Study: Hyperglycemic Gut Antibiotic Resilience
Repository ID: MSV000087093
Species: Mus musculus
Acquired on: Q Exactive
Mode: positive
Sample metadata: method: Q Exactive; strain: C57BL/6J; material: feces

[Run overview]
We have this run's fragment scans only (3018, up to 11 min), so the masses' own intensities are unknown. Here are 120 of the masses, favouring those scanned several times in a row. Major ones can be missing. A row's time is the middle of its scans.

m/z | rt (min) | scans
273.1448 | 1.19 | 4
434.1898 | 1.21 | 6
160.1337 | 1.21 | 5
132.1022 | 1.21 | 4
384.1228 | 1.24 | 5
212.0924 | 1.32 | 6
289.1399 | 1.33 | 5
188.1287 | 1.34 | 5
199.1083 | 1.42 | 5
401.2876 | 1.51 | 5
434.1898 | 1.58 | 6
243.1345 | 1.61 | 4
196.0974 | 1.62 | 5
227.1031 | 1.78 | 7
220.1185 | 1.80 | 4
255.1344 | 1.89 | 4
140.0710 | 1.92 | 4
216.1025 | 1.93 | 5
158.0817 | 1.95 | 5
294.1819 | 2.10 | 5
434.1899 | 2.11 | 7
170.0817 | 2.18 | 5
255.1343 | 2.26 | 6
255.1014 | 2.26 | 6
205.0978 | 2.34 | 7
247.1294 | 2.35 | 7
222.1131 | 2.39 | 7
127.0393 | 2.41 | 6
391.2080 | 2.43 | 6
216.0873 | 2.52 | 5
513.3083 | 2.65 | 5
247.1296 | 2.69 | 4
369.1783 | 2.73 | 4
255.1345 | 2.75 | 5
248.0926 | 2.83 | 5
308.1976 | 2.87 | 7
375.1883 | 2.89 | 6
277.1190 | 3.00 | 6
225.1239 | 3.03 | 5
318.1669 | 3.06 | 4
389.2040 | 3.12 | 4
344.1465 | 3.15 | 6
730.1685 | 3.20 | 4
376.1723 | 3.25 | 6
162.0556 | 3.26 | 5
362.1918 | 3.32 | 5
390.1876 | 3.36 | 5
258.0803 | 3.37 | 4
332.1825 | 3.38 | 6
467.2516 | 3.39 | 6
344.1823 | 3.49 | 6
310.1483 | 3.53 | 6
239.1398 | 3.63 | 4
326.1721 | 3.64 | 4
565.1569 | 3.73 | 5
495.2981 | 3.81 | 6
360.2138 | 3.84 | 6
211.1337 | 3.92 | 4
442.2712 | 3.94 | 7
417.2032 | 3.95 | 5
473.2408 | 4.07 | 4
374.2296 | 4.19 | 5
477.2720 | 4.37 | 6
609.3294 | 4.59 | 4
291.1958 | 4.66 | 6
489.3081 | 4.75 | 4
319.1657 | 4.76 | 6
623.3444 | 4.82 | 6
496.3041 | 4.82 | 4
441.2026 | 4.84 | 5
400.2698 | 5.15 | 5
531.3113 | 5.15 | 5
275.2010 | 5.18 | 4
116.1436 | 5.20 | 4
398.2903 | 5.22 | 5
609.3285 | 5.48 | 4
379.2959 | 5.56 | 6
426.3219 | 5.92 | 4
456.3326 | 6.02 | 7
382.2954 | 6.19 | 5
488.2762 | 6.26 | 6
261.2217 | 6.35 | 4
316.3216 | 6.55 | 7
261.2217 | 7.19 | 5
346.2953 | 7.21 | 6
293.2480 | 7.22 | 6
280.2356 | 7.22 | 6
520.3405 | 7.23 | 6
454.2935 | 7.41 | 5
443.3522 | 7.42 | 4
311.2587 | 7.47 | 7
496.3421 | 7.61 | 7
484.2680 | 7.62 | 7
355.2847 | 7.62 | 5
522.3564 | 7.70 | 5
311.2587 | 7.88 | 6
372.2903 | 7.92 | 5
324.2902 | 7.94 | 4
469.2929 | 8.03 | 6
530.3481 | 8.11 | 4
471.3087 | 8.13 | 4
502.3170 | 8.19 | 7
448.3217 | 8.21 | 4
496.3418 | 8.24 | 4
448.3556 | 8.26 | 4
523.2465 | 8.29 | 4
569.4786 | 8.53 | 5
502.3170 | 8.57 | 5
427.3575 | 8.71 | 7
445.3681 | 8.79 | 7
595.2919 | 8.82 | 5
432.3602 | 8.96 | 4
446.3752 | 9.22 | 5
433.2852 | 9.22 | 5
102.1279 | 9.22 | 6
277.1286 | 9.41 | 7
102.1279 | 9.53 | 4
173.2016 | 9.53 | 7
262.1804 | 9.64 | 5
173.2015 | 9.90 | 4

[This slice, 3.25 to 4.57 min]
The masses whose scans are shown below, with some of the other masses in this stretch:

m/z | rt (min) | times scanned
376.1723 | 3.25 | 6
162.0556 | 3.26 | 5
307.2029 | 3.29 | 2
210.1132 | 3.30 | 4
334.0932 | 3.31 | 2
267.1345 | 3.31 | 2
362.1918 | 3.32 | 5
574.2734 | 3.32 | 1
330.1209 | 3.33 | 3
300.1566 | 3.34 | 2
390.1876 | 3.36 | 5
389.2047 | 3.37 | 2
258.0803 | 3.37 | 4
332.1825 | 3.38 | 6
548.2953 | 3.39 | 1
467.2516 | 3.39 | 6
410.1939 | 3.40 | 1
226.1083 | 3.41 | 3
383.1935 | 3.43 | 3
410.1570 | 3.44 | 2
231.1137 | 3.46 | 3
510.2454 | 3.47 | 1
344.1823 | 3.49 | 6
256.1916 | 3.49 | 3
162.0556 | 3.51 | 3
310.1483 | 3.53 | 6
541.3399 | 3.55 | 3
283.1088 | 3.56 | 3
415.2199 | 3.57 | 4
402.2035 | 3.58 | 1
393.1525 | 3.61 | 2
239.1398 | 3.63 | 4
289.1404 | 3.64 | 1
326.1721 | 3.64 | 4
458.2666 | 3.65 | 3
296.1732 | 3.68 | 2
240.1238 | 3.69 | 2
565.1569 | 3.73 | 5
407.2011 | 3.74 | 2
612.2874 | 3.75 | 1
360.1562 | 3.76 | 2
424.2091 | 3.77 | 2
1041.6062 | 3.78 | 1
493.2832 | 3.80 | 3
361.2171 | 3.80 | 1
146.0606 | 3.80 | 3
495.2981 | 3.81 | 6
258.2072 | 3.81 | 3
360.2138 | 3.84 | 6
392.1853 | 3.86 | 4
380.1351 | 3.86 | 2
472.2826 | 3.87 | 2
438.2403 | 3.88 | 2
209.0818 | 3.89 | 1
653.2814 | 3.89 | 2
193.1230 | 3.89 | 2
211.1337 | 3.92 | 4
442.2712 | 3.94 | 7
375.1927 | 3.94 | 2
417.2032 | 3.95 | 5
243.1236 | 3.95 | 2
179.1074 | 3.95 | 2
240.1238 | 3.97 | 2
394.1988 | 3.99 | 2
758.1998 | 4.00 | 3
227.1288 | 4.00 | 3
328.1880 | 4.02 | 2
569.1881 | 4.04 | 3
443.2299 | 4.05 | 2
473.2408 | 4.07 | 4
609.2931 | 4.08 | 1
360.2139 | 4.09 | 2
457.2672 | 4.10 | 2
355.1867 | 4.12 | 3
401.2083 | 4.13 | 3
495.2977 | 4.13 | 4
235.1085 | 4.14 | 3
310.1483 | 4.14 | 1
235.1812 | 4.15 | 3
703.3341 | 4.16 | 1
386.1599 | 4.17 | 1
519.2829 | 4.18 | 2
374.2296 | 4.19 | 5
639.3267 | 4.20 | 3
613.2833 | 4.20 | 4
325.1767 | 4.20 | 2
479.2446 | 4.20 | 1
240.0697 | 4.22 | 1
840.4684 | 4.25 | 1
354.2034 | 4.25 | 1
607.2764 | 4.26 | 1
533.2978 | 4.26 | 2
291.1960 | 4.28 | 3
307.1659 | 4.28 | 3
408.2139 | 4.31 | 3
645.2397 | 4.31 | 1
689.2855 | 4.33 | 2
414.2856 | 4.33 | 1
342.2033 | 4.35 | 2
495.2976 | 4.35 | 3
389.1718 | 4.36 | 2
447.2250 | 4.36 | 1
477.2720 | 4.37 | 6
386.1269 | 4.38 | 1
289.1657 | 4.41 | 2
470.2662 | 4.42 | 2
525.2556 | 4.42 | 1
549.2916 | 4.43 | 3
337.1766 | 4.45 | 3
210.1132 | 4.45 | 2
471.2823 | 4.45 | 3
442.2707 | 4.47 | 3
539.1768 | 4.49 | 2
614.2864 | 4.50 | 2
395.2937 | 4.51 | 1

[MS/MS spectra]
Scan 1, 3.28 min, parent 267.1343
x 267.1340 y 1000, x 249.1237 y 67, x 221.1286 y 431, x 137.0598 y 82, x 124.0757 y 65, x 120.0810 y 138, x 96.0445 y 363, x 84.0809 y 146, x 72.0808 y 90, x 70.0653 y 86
C13H19N2O4+; most likely C13H18N2O4 as [M+H]+. No structure assigned. Confidence 0.76. Likely class: Carboxylic acids and derivatives.
Annotated peaks:
  70.0653 C4H8N+
  72.0808 C4H10N+
  84.0809 C5H10N+
  96.0445 C5H6NO+
  120.0810 C8H10N+
  124.0757 C7H10NO+
  137.0598 C8H9O2+
  221.1286 C12H17N2O2+ (CH2O2 lost)
  249.1237 C13H17N2O3+ (H2O lost)
  267.1340 C13H19N2O4+ precursor

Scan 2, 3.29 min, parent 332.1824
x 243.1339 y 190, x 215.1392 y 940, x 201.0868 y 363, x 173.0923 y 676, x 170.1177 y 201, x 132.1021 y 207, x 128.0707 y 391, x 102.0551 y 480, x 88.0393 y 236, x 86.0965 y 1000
C14H26N3O6+; most likely C14H25N3O6 as [M+H]+. No structure assigned. Confidence 0.97.
Annotated peaks:
  86.0965 C5H12N+
  88.0393 C3H6NO2+
  102.0551 C4H8NO2+
  128.0707 C6H10NO2+
  132.1021 C6H14NO2+
  170.1177 C9H16NO2+
  173.0923 C7H13N2O3+
  201.0868 C8H13N2O4+
  215.1392 C10H19N2O3+
  243.1339 C11H19N2O4+ (C3H7NO2 lost)

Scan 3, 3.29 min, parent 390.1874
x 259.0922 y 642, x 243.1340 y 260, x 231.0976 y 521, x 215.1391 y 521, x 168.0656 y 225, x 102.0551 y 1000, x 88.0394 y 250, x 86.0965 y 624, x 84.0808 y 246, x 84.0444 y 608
C16H28N3O8+; most likely C16H27N3O8 as [M+H]+. No structure assigned. Confidence 0.98.
Annotated peaks:
  84.0444 C4H6NO+
  84.0808 C5H10N+
  86.0965 C5H12N+
  88.0394 C3H6NO2+
  102.0551 C4H8NO2+
  168.0656 C8H10NO3+
  215.1391 C10H19N2O3+
  231.0976 C9H15N2O5+
  243.1340 C11H19N2O4+
  259.0922 C10H15N2O6+

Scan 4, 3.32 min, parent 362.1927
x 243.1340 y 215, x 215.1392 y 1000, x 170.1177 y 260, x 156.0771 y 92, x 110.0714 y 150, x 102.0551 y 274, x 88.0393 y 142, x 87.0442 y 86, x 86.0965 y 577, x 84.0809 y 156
C15H28N3O7+; most likely C15H27N3O7 as [M+H]+. No structure assigned. Confidence 0.80.
Annotated peaks:
  84.0809 C5H10N+
  86.0965 C5H12N+
  87.0442 C4H7O2+
  88.0393 C3H6NO2+
  102.0551 C4H8NO2+
  110.0714 C5H8N3+
  156.0771 C6H10N3O2+
  170.1177 C9H16NO2+
  215.1392 C10H19N2O3+
  243.1340 C11H19N2O4+

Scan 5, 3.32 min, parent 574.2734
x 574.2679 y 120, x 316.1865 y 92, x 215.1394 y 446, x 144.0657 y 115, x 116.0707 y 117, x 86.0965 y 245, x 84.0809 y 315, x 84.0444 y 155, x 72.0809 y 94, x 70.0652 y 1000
Fragments with one fitting formula: 144.0657 C6H10NO3+, 116.0707 C5H10NO2+, 86.0965 C5H12N+, 84.0809 C5H10N+, 84.0444 C4H6NO+, 72.0809 C4H10N+, 70.0652 C4H8N+. Often a marker: 86.0965 (leucine or isoleucine immonium), 84.0809 (lysine or pipecolate immonium), 84.0444 (glutamate or glutamine fragment); isomers are possible. No confident formula. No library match.

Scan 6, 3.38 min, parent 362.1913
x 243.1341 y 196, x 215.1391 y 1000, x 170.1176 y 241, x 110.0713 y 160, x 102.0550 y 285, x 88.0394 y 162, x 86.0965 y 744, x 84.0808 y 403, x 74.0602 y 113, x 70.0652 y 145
C15H28N3O7+; most likely C15H27N3O7 as [M+H]+. No structure assigned. Confidence 0.79.
Annotated peaks:
  70.0652 C4H8N+
  74.0602 C3H8NO+
  84.0808 C5H10N+
  86.0965 C5H12N+
  88.0394 C3H6NO2+
  102.0550 C4H8NO2+
  110.0713 C5H8N3+
  170.1176 C9H16NO2+
  215.1391 C10H19N2O3+
  243.1341 C11H19N2O4+

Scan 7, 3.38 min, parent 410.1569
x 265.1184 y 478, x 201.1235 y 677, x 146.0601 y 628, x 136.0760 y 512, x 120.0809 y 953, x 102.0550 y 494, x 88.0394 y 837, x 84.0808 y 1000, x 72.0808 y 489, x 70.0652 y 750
Tentatively Asp-Phe-Glu, NC(CC(=O)O)C(=O)NC(Cc1ccccc1)C(=O)NC(CCC(=O)O)C(=O)O or a related isomer (C18H23N3O8, [M+H]+). Confidence 0.52.
Annotated peaks:
  70.0652 C4H8N+
  72.0808 C4H10N+
  84.0808 C5H10N+
  88.0394 C3H6NO2+
  102.0550 C4H8NO2+
  120.0809 C8H10N+
  136.0760 C8H10NO+
  146.0601 C9H8NO+
  201.1235 C9H17N2O3+
  265.1184 C13H17N2O4+

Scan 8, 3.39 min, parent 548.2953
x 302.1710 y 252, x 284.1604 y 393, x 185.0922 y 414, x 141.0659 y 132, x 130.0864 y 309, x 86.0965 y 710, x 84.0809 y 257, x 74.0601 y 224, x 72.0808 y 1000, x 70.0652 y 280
Fragments with one fitting formula: 141.0659 C6H9N2O2+, 130.0864 C6H12NO2+, 86.0965 C5H12N+, 84.0809 C5H10N+, 74.0601 C3H8NO+, 72.0808 C4H10N+, 70.0652 C4H8N+. Often a marker: 86.0965 (leucine or isoleucine immonium), 84.0809 (lysine or pipecolate immonium), 70.0652 (proline immonium); isomers are possible. No confident formula. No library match.

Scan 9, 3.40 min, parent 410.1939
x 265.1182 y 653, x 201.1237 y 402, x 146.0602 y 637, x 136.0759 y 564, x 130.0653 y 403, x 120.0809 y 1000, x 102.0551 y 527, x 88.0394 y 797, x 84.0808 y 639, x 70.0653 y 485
Tentatively Tyr-Val-Glu, CC(C)C(NC(=O)C(N)Cc1ccc(O)cc1)C(=O)NC(CCC(=O)O)C(=O)O or a related isomer (C19H27N3O7, [M+H]+). Confidence 0.50.
Annotated peaks:
  70.0653 C4H8N+
  84.0808 C5H10N+
  88.0394 C3H6NO2+
  102.0551 C4H8NO2+
  120.0809 C8H10N+
  130.0653 C9H8N+
  136.0759 C8H10NO+
  146.0602 C9H8NO+
  201.1237 C9H17N2O3+
  265.1182 C13H17N2O4+

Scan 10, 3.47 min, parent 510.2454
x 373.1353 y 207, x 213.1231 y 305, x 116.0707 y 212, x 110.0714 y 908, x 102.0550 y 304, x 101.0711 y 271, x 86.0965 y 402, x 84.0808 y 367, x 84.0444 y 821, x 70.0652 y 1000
Fragments with one fitting formula: 116.0707 C5H10NO2+, 110.0714 C5H8N3+, 102.0550 C4H8NO2+, 101.0711 C4H9N2O+, 86.0965 C5H12N+, 84.0808 C5H10N+, 84.0444 C4H6NO+, 70.0652 C4H8N+. Often a marker: 110.0714 (histidine immonium), 86.0965 (leucine or isoleucine immonium), 84.0808 (lysine or pipecolate immonium); isomers are possible. Candidate ion formulas, none certain: C24H36N3O9+, score 0.42. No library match.

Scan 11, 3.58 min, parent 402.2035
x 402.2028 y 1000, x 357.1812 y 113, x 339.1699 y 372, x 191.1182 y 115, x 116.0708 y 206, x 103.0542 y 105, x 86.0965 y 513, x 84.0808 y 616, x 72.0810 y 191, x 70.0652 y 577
Neutral losses: CH3NO to 357.1812. Fragments with one fitting formula: 116.0708 C5H10NO2+, 103.0542 C8H7+, 86.0965 C5H12N+, 84.0808 C5H10N+, 72.0810 C4H10N+, 70.0652 C4H8N+. Often a marker: 86.0965 (leucine or isoleucine immonium), 84.0808 (lysine or pipecolate immonium), 70.0652 (proline immonium); isomers are possible. Candidate ion formulas, none certain: C21H28N3O5+, score 0.43. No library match.

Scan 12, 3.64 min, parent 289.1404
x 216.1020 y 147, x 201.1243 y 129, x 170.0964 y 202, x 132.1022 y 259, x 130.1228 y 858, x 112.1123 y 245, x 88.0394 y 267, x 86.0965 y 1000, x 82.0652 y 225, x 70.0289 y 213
C12H21N2O6+; most likely C12H20N2O6 as [M+H]+. No structure assigned. Confidence 0.90. Likely class: Carboxylic acids and derivatives.
Annotated peaks:
  70.0289 C3H4NO+
  82.0652 C5H8N+
  86.0965 C5H12N+
  88.0394 C3H6NO2+
  112.1123 C7H14N+
  130.1228 C7H16NO+
  132.1022 C6H14NO2+
  201.1243 C9H17N2O3+ (C3H4O3 lost)

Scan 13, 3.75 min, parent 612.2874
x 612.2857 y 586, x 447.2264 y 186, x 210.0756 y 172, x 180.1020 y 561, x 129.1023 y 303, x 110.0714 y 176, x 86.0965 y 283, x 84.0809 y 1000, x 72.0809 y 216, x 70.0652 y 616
Fragments with one fitting formula: 129.1023 C6H13N2O+, 110.0714 C5H8N3+, 86.0965 C5H12N+, 84.0809 C5H10N+, 72.0809 C4H10N+, 70.0652 C4H8N+. Often a marker: 110.0714 (histidine immonium), 86.0965 (leucine or isoleucine immonium), 84.0809 (lysine or pipecolate immonium); isomers are possible. No confident formula. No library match.

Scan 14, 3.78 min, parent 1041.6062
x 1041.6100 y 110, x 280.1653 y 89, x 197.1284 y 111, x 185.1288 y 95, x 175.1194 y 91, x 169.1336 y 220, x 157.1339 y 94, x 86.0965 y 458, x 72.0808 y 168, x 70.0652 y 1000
Tentative composition C45H81N14O14+. Confidence 0.78.
Annotated peaks:
  70.0652 C4H8N+
  72.0808 C4H10N+
  86.0965 C5H12N+
  157.1339 C8H17N2O+
  169.1336 C9H17N2O+
  175.1194 C6H15N4O2+
  185.1288 C9H17N2O2+
  197.1284 C10H17N2O2+
  280.1653 C14H22N3O3+
  1041.6100 C45H81N14O14+ precursor

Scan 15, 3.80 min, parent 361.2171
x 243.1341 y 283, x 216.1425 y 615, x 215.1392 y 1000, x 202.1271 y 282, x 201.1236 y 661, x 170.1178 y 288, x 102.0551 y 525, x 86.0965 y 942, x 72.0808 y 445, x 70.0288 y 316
C16H30N3O6+; most likely C16H29N3O6 as [M+H]+. No structure assigned. What was isolated is the M+1 isotope of that ion. Confidence 0.88.

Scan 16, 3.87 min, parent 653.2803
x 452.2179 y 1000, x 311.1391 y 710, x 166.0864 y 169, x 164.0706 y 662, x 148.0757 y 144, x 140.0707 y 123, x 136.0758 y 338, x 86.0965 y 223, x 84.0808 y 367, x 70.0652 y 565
Fragments with one fitting formula: 140.0707 C7H10NO2+, 136.0758 C8H10NO+, 86.0965 C5H12N+, 84.0808 C5H10N+, 70.0652 C4H8N+. Often a marker: 136.0758 (tyrosine immonium), 86.0965 (leucine or isoleucine immonium), 84.0808 (lysine or pipecolate immonium); isomers are possible. No confident formula. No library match.

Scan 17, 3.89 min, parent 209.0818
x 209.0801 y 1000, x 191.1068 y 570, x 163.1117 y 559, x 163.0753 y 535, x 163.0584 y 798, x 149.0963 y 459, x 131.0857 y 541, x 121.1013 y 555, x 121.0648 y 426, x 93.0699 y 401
Neutral losses: CH2O2 to 163.0753. Fragments with one fitting formula: 149.0963 C10H13O+, 131.0857 C10H11+, 121.1013 C9H13+, 121.0648 C8H9O+, 93.0699 C7H9+. No confident formula. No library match.

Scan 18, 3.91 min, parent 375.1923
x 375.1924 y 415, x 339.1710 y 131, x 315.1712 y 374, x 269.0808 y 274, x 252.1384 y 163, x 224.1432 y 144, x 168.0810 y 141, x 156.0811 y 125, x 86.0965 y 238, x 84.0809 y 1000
C20H27N2O5+; most likely C20H26N2O5 as [M+H]+. No structure assigned. A better scan would help confirm this. Confidence 0.78.
Annotated peaks:
  84.0809 C5H10N+
  86.0965 C5H12N+
  156.0811 C11H10N+
  168.0810 C12H10N+
  224.1432 C16H18N+
  252.1384 C17H18NO+
  315.1712 C18H23N2O3+ (C2H4O2 lost)
  339.1710 C20H23N2O3+ (2 H2O lost)
  375.1924 C20H27N2O5+ precursor

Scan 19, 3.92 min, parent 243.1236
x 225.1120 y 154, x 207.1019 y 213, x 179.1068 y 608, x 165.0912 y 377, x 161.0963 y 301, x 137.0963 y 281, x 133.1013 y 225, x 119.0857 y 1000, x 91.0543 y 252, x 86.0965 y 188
Neutral losses: H2O to 225.1120, 2 H2O to 207.1019, CH2O2 + H2O to 179.1068. Fragments with one fitting formula: 137.0963 C9H13O+, 133.1013 C10H13+, 119.0857 C9H11+, 91.0543 C7H7+, 86.0965 C5H12N+. Often a marker: 91.0543 (benzyl or tropylium), 86.0965 (leucine or isoleucine immonium); isomers are possible. No confident formula. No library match.

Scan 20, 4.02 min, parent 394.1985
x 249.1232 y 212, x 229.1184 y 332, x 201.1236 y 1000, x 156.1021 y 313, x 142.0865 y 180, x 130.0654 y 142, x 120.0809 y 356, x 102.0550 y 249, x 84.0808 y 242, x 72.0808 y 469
[M+H]+ of C19H27N3O6; probably Glu-Val-Phe, CC(C)C(NC(=O)C(N)CCC(=O)O)C(=O)NC(Cc1ccccc1)C(=O)O or a near isomer. Confidence 0.78.
Annotated peaks:
  72.0808 C4H10N+
  84.0808 C5H10N+
  102.0550 C4H8NO2+
  120.0809 C8H10N+
  130.0654 C9H8N+
  142.0865 C7H12NO2+
  156.1021 C8H14NO2+
  201.1236 C9H17N2O3+
  229.1184 C10H17N2O4+
  249.1232 C13H17N2O3+

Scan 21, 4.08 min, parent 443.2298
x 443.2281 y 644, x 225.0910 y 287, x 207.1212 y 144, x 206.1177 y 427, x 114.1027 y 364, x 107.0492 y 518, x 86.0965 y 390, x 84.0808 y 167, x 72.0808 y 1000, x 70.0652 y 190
C23H31N4O5+; most likely C23H30N4O5 as [M+H]+. No structure assigned. A better scan would help confirm this. Confidence 0.92.
Annotated peaks:
  70.0652 C4H8N+
  72.0808 C4H10N+
  84.0808 C5H10N+
  86.0965 C5H12N+
  107.0492 C7H7O+
  114.1027 C5H12N3+
  206.1177 C12H16NO2+
  225.0910 C15H13O2+
  443.2281 C23H31N4O5+ precursor

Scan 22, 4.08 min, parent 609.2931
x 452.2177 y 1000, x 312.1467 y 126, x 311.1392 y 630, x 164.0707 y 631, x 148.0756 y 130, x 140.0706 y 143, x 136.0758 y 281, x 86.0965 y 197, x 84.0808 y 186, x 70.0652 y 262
Fragments with one fitting formula: 140.0706 C7H10NO2+, 136.0758 C8H10NO+, 86.0965 C5H12N+, 84.0808 C5H10N+, 70.0652 C4H8N+. Often a marker: 136.0758 (tyrosine immonium), 86.0965 (leucine or isoleucine immonium), 84.0808 (lysine or pipecolate immonium); isomers are possible. No confident formula. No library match.

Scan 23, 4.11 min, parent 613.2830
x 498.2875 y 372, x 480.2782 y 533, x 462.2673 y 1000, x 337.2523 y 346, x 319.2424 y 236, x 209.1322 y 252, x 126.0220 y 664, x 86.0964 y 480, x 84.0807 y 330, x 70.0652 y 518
Ion formula C26H49N2O10S2+; adduct and structure open. Confidence 0.93. Likely class: Steroids and steroid derivatives.
Annotated peaks:
  70.0652 C4H8N+
  84.0807 C5H10N+
  86.0964 C5H12N+
  126.0220 C2H8NO3S+

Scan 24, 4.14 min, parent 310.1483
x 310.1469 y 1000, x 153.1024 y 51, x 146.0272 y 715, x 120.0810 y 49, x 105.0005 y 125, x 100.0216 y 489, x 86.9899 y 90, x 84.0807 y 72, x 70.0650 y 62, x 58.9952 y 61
Candidate ion formulas, none certain: C16H24NO3S+, score 0.55. If right, neutral C16H23NO3S, [M+H]+. Assuming C16H24NO3S+: fragments: 146.0272 C5H8NO2S+, 120.0810 C8H10N+, 105.0005 C3H5O2S+, 100.0216 C4H6NS+, 86.9899 C3H3OS+, 84.0807 C5H10N+, 70.0650 C4H8N+, 58.9952 C2H3S+. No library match.

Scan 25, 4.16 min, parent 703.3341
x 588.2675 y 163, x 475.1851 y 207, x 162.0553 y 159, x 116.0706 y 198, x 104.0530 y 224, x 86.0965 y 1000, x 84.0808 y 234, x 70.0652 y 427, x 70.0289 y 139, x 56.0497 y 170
Fragments with one fitting formula: 116.0706 C5H10NO2+, 86.0965 C5H12N+, 84.0808 C5H10N+, 70.0652 C4H8N+, 70.0289 C3H4NO+, 56.0497 C3H6N+. Often a marker: 86.0965 (leucine or isoleucine immonium), 84.0808 (lysine or pipecolate immonium), 70.0652 (proline immonium); isomers are possible. Candidate ion formulas, none certain: C39H51N4O4S2+, score 0.12. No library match.

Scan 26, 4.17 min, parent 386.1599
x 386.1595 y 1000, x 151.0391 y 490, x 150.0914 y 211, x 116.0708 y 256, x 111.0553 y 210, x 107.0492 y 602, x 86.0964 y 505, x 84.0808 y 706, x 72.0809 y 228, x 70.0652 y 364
Level 4: C21H24NO6+.
Annotated peaks:
  70.0652 C4H8N+
  72.0809 C4H10N+
  84.0808 C5H10N+
  86.0964 C5H12N+
  107.0492 C7H7O+
  116.0708 C5H10NO2+
  150.0914 C9H12NO+
  151.0391 C8H7O3+
  386.1595 C21H24NO6+ precursor

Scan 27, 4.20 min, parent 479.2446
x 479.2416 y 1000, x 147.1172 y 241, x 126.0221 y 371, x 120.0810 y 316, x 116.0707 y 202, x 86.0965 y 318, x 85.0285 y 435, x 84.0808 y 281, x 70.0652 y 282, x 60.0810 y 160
Fragments with one fitting formula: 147.1172 C11H15+, 120.0810 C8H10N+, 116.0707 C5H10NO2+, 86.0965 C5H12N+, 85.0285 C4H5O2+, 84.0808 C5H10N+, 70.0652 C4H8N+, 60.0810 C3H10N+. Often a marker: 120.0810 (phenylalanine immonium), 86.0965 (leucine or isoleucine immonium), 85.0285 (the acylcarnitine marker); isomers are possible. No confident formula. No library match.

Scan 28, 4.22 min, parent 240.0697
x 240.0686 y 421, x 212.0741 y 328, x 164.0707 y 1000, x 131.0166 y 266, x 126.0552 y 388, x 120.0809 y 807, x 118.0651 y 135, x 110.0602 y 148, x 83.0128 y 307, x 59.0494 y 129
Tentative composition C11H14NO3S+. Confidence 0.58.
Annotated peaks:
  59.0494 C3H7O+
  83.0128 C4H3O2+
  110.0602 C6H8NO+
  118.0651 C8H8N+
  120.0809 C8H10N+
  126.0552 C6H8NO2+
  131.0166 C5H7O2S+
  164.0707 C9H10NO2+ (C2H4OS lost)
  212.0741 C10H14NO2S+ (CO lost)
  240.0686 C11H14NO3S+ precursor
Candidates for C11H13NO3S [M+H]+, with the chance of each:
  CSCCC1C(=O)OCc2ccc(C=O)n21: 10%
  something else: 90%

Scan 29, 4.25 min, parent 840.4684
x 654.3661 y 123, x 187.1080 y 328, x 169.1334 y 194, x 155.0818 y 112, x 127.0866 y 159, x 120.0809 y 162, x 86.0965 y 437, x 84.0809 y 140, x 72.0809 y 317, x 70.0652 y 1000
Fragments with one fitting formula: 169.1334 C9H17N2O+, 155.0818 C7H11N2O2+, 127.0866 C6H11N2O+, 120.0809 C8H10N+, 86.0965 C5H12N+, 84.0809 C5H10N+, 72.0809 C4H10N+, 70.0652 C4H8N+. Often a marker: 120.0809 (phenylalanine immonium), 86.0965 (leucine or isoleucine immonium), 70.0652 (proline immonium); isomers are possible. No confident formula. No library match.

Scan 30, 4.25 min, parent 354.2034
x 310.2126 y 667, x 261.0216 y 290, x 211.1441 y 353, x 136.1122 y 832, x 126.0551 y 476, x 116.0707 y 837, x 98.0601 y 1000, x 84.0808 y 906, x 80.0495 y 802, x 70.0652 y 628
Neutral losses: CO2 to 310.2126. Candidate ion formulas, none certain: C17H28N3O5+, score 0.79. If right, neutral C17H27N3O5, [M+H]+. Assuming C17H28N3O5+: fragments: 310.2126 C16H28N3O3+, 211.1441 C11H19N2O2+, 136.1122 C9H14N+, 126.0551 C6H8NO2+, 116.0707 C5H10NO2+, 98.0601 C5H8NO+, 84.0808 C5H10N+, 80.0495 C5H6N+, 70.0652 C4H8N+. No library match.

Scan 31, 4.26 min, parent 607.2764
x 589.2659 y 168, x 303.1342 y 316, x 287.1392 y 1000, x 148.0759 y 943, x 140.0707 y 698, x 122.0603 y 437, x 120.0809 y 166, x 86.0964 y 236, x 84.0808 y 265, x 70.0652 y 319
Neutral losses: H2O to 589.2659. Fragments with one fitting formula: 140.0707 C7H10NO2+, 122.0603 C7H8NO+, 120.0809 C8H10N+, 86.0964 C5H12N+, 84.0808 C5H10N+, 70.0652 C4H8N+. Often a marker: 120.0809 (phenylalanine immonium), 86.0964 (leucine or isoleucine immonium), 84.0808 (lysine or pipecolate immonium); isomers are possible. Candidate ion formulas, none certain: C32H39N4O8+, score 0.12. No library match.

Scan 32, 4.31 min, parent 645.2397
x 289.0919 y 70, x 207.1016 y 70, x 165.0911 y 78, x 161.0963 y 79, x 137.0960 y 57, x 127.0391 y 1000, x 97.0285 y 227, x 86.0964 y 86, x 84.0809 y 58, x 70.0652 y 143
Fragments with one fitting formula: 137.0960 C9H13O+, 127.0391 C6H7O3+, 97.0285 C5H5O2+, 86.0964 C5H12N+, 84.0809 C5H10N+, 70.0652 C4H8N+. No confident formula. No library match.

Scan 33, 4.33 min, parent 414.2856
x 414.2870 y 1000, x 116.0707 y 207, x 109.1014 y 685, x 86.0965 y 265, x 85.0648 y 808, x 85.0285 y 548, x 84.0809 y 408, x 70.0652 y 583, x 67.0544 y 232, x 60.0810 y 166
[M+H]+ of CAR 15:2;O2, C22H39NO6 (rule-based lipid annotation). Only the carbons, unsaturation and extra oxygens of the chain are known.
Annotated peaks:
  60.0810 C3H10N+
  67.0544 C5H7+
  70.0652 C4H8N+
  84.0809 C5H10N+
  85.0285 C4H5O2+
  85.0648 C5H9O+
  86.0965 C5H12N+
  109.1014 C8H13+
  116.0707 C5H10NO2+
  414.2870 C22H40NO6+ precursor

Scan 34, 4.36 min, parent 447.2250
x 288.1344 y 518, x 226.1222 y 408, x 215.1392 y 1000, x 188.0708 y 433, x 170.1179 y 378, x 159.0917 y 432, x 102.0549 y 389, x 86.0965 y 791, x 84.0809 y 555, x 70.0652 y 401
[M+H]+ of C22H30N4O6; probably Neogen, CCC(C)C(N)C(=O)NC(CCC(=O)O)C(=O)NC(Cc1c[nH]c2ccccc12)C(=O)O or a near isomer. Confidence 0.83. Likely class: Polypeptides.
Annotated peaks:
  70.0652 C4H8N+
  84.0809 C5H10N+
  86.0965 C5H12N+
  102.0549 C4H8NO2+
  159.0917 C10H11N2+
  170.1179 C9H16NO2+
  188.0708 C11H10NO2+
  215.1392 C10H19N2O3+
  226.1222 C15H16NO+
  288.1344 C15H18N3O3+
Candidates for C22H30N4O6 [M+H]+, with the chance of each:
  Neogen, CCC(C)C(N)C(=O)NC(CCC(=O)O)C(=O)NC(Cc1c[nH]c2ccccc12)C(=O)O: 9%
  CC(C)CC(N)C(=O)NC(CCC(=O)O)C(=O)NC(Cc1c[nH]c2ccccc12)C(=O)O: 5%
  something else: 86%

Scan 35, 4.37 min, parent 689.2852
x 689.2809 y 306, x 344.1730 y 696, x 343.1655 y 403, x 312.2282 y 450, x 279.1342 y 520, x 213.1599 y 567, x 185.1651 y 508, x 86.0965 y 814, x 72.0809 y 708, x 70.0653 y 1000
Fragments with one fitting formula: 86.0965 C5H12N+, 72.0809 C4H10N+, 70.0653 C4H8N+. Often a marker: 86.0965 (leucine or isoleucine immonium), 70.0653 (proline immonium); isomers are possible. No confident formula. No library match.

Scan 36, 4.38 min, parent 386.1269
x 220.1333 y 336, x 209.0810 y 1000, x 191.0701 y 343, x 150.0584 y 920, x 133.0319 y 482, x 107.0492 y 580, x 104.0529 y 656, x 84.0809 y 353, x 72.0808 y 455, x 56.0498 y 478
C17H24NO7S+; most likely C17H23NO7S as [M+H]+. No structure assigned. Confidence 0.78. Likely class: Carboxylic acids and derivatives.
Annotated peaks:
  56.0498 C3H6N+
  72.0808 C4H10N+
  84.0809 C5H10N+
  104.0529 C4H10NS+
  107.0492 C7H7O+
  133.0319 C5H9O2S+
  150.0584 C5H12NO2S+
  191.0701 C11H11O3+
  209.0810 C11H13O4+
  220.1333 C13H18NO2+

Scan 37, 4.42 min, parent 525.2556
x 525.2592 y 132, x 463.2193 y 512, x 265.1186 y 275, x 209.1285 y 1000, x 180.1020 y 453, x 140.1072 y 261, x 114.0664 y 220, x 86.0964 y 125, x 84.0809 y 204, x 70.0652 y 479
Fragments with one fitting formula: 140.1072 C8H14NO+, 114.0664 C4H8N3O+, 86.0964 C5H12N+, 84.0809 C5H10N+, 70.0652 C4H8N+. Often a marker: 84.0809 (lysine or pipecolate immonium), 70.0652 (proline immonium); isomers are possible. Candidate ion formulas, none certain: C24H37N4O9+, score 0.09. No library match.

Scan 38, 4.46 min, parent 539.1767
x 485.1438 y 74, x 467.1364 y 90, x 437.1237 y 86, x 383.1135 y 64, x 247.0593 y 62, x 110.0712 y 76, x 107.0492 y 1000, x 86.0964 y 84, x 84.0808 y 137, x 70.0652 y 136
Fragments with one fitting formula: 110.0712 C5H8N3+, 107.0492 C7H7O+, 86.0964 C5H12N+, 84.0808 C5H10N+, 70.0652 C4H8N+. No confident formula. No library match.

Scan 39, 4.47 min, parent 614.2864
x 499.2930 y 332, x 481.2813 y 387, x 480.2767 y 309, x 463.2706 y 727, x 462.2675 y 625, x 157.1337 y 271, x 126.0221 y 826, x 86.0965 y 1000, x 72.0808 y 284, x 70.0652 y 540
Tentatively 3-Sulfocholyltaurine, CC(CCC(=O)NCCS(=O)(=O)O)C1CCC2C3C(O)CC4CC(OS(=O)(=O)O)CCC4(C)C3CC(O)C12C or a related isomer (C26H45NO10S2, [M+NH4]+). Confidence 0.52. Likely class: Steroids and steroid derivatives. What was isolated is the M+1 isotope of that ion.

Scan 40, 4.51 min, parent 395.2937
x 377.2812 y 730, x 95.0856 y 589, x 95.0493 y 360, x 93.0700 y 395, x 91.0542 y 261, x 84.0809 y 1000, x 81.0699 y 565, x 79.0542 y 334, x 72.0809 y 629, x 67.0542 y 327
Fragments with one fitting formula: 95.0856 C7H11+, 95.0493 C6H7O+, 93.0700 C7H9+, 91.0542 C7H7+, 84.0809 C5H10N+, 81.0699 C6H9+, 79.0542 C6H7+, 72.0809 C4H10N+, 67.0542 C5H7+. Often a marker: 91.0542 (benzyl or tropylium), 84.0809 (lysine or pipecolate immonium); isomers are possible. No confident formula. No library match.

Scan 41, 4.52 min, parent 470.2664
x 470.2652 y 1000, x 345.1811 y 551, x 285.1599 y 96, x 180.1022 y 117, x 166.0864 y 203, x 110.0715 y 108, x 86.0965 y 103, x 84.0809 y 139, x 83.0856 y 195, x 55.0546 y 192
Fragments with one fitting formula: 110.0715 C5H8N3+, 86.0965 C5H12N+, 84.0809 C5H10N+, 83.0856 C6H11+, 55.0546 C4H7+. Often a marker: 110.0715 (histidine immonium), 86.0965 (leucine or isoleucine immonium), 84.0809 (lysine or pipecolate immonium); isomers are possible. Candidate ion formulas, none certain: C26H36N3O5+, score 0.12. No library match.

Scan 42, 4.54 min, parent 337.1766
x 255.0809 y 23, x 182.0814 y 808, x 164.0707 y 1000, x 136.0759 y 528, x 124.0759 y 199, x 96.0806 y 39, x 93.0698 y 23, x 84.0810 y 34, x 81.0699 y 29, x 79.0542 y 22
Tentative composition C17H25N2O5+. Another ion of the same compound would help confirm this. Confidence 0.84.
Annotated peaks:
  124.0759 C7H10NO+
  136.0759 C8H10NO+
  164.0707 C9H10NO2+
  182.0814 C9H12NO3+

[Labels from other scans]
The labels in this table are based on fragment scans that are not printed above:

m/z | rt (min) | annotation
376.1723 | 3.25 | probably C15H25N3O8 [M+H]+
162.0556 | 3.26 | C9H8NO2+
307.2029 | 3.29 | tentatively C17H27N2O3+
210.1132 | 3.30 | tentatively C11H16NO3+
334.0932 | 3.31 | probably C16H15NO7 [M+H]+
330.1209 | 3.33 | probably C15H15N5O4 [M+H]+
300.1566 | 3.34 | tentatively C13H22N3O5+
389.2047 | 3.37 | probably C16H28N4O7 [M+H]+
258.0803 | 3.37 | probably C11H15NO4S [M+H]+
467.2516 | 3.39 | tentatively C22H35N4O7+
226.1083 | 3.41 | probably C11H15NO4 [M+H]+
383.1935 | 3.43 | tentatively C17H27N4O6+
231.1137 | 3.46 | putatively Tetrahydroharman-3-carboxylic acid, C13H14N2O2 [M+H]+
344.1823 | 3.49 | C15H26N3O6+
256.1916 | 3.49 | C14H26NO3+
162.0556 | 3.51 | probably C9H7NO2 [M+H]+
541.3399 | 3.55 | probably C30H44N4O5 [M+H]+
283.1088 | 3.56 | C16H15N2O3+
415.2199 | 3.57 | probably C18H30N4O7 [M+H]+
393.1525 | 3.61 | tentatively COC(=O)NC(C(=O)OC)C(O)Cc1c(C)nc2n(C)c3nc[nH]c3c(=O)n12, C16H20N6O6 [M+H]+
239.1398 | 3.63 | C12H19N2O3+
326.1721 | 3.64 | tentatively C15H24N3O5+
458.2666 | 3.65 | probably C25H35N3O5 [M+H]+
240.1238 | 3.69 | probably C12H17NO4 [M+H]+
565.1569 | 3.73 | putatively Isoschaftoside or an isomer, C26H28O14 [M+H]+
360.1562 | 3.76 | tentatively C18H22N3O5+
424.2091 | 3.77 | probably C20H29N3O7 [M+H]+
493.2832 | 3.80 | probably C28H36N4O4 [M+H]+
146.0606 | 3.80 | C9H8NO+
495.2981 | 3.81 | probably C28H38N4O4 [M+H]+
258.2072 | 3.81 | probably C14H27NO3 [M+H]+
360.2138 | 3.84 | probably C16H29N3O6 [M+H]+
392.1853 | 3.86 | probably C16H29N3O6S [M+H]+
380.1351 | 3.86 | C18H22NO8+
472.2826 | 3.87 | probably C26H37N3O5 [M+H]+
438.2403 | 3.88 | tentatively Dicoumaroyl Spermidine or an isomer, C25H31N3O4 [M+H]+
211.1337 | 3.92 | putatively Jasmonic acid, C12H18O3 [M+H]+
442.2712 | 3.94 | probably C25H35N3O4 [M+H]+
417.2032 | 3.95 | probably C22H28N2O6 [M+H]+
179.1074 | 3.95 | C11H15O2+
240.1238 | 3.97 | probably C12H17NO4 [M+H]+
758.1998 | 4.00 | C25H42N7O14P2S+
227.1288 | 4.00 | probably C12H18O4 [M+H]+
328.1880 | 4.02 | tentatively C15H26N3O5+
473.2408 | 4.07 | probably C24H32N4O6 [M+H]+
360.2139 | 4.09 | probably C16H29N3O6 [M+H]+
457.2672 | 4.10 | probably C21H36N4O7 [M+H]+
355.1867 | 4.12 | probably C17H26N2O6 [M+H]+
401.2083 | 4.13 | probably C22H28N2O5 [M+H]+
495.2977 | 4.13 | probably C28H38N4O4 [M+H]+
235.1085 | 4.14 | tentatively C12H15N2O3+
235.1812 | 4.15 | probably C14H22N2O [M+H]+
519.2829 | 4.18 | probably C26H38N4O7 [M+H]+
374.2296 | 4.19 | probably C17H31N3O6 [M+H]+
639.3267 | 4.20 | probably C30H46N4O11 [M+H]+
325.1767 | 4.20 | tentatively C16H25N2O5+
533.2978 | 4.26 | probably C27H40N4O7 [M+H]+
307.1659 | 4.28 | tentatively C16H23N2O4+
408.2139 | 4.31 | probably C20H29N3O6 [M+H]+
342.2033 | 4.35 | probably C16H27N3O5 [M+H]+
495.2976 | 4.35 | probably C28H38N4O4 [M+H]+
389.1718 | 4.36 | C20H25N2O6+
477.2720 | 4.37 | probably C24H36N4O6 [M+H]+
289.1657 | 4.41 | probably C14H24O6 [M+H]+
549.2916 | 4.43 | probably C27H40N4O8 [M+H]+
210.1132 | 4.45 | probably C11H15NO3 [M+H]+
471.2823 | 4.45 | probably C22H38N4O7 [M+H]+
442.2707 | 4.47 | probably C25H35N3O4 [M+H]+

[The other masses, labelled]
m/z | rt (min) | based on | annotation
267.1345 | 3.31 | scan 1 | probably C13H18N2O4 [M+H]+
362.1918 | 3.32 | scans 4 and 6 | probably C15H27N3O7 [M+H]+
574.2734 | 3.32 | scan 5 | unknown
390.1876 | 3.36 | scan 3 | probably C16H27N3O8 [M+H]+
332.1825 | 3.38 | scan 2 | probably C14H25N3O6 [M+H]+
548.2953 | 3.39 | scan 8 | unknown
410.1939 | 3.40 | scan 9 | tentatively Tyr-Val-Glu or an isomer, C19H27N3O7 [M+H]+
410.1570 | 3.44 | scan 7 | tentatively Asp-Phe-Glu or an isomer, C18H23N3O8 [M+H]+
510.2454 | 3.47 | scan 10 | unknown
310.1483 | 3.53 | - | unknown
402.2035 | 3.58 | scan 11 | unknown
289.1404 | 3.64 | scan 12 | probably C12H20N2O6 [M+H]+
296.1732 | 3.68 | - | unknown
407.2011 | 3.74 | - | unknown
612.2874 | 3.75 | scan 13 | unknown
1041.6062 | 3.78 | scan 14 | tentatively C45H81N14O14+
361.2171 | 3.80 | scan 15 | perhaps an isotope peak of C16H30N3O6+
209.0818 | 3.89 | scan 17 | unknown
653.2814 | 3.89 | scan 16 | unknown
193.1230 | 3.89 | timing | probably [M+H-H2O]+ of the molecule that gives 211.1337 (putatively Jasmonic acid)
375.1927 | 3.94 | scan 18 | probably C20H26N2O5 [M+H]+
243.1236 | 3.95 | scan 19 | unknown
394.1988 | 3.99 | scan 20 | likely Glu-Val-Phe or an isomer, C19H27N3O6 [M+H]+
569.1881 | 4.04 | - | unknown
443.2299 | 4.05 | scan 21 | probably C23H30N4O5 [M+H]+
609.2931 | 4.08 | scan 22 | unknown
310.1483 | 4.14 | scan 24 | unknown
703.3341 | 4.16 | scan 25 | unknown
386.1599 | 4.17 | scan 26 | C21H24NO6+
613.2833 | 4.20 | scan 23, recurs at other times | C26H49N2O10S2+ (perhaps background, or a peak's tail)
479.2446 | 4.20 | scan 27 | unknown
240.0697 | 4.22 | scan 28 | tentatively C11H14NO3S+
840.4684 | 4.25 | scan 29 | unknown
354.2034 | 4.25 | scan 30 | unknown
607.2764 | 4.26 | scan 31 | unknown
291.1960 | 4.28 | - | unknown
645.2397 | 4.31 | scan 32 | unknown
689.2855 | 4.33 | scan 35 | unknown
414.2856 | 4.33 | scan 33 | CAR 15:2;O2, C22H39NO6 [M+H]+
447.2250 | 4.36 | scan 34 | likely Neogen or an isomer, C22H30N4O6 [M+H]+
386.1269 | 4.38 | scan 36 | probably C17H23NO7S [M+H]+
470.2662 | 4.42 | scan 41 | unknown
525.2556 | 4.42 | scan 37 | unknown
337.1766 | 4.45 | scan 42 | tentatively C17H25N2O5+
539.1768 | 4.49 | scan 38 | unknown
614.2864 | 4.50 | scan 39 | perhaps an isotope peak of C26H49N2O10S2+
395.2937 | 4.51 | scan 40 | unknown

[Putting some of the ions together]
- At 3.92 min, 2 masses probably come from one molecule, putatively Jasmonic acid (C12H18O3): 211.1337 [M+H]+ and 193.1230 [M+H-H2O]+.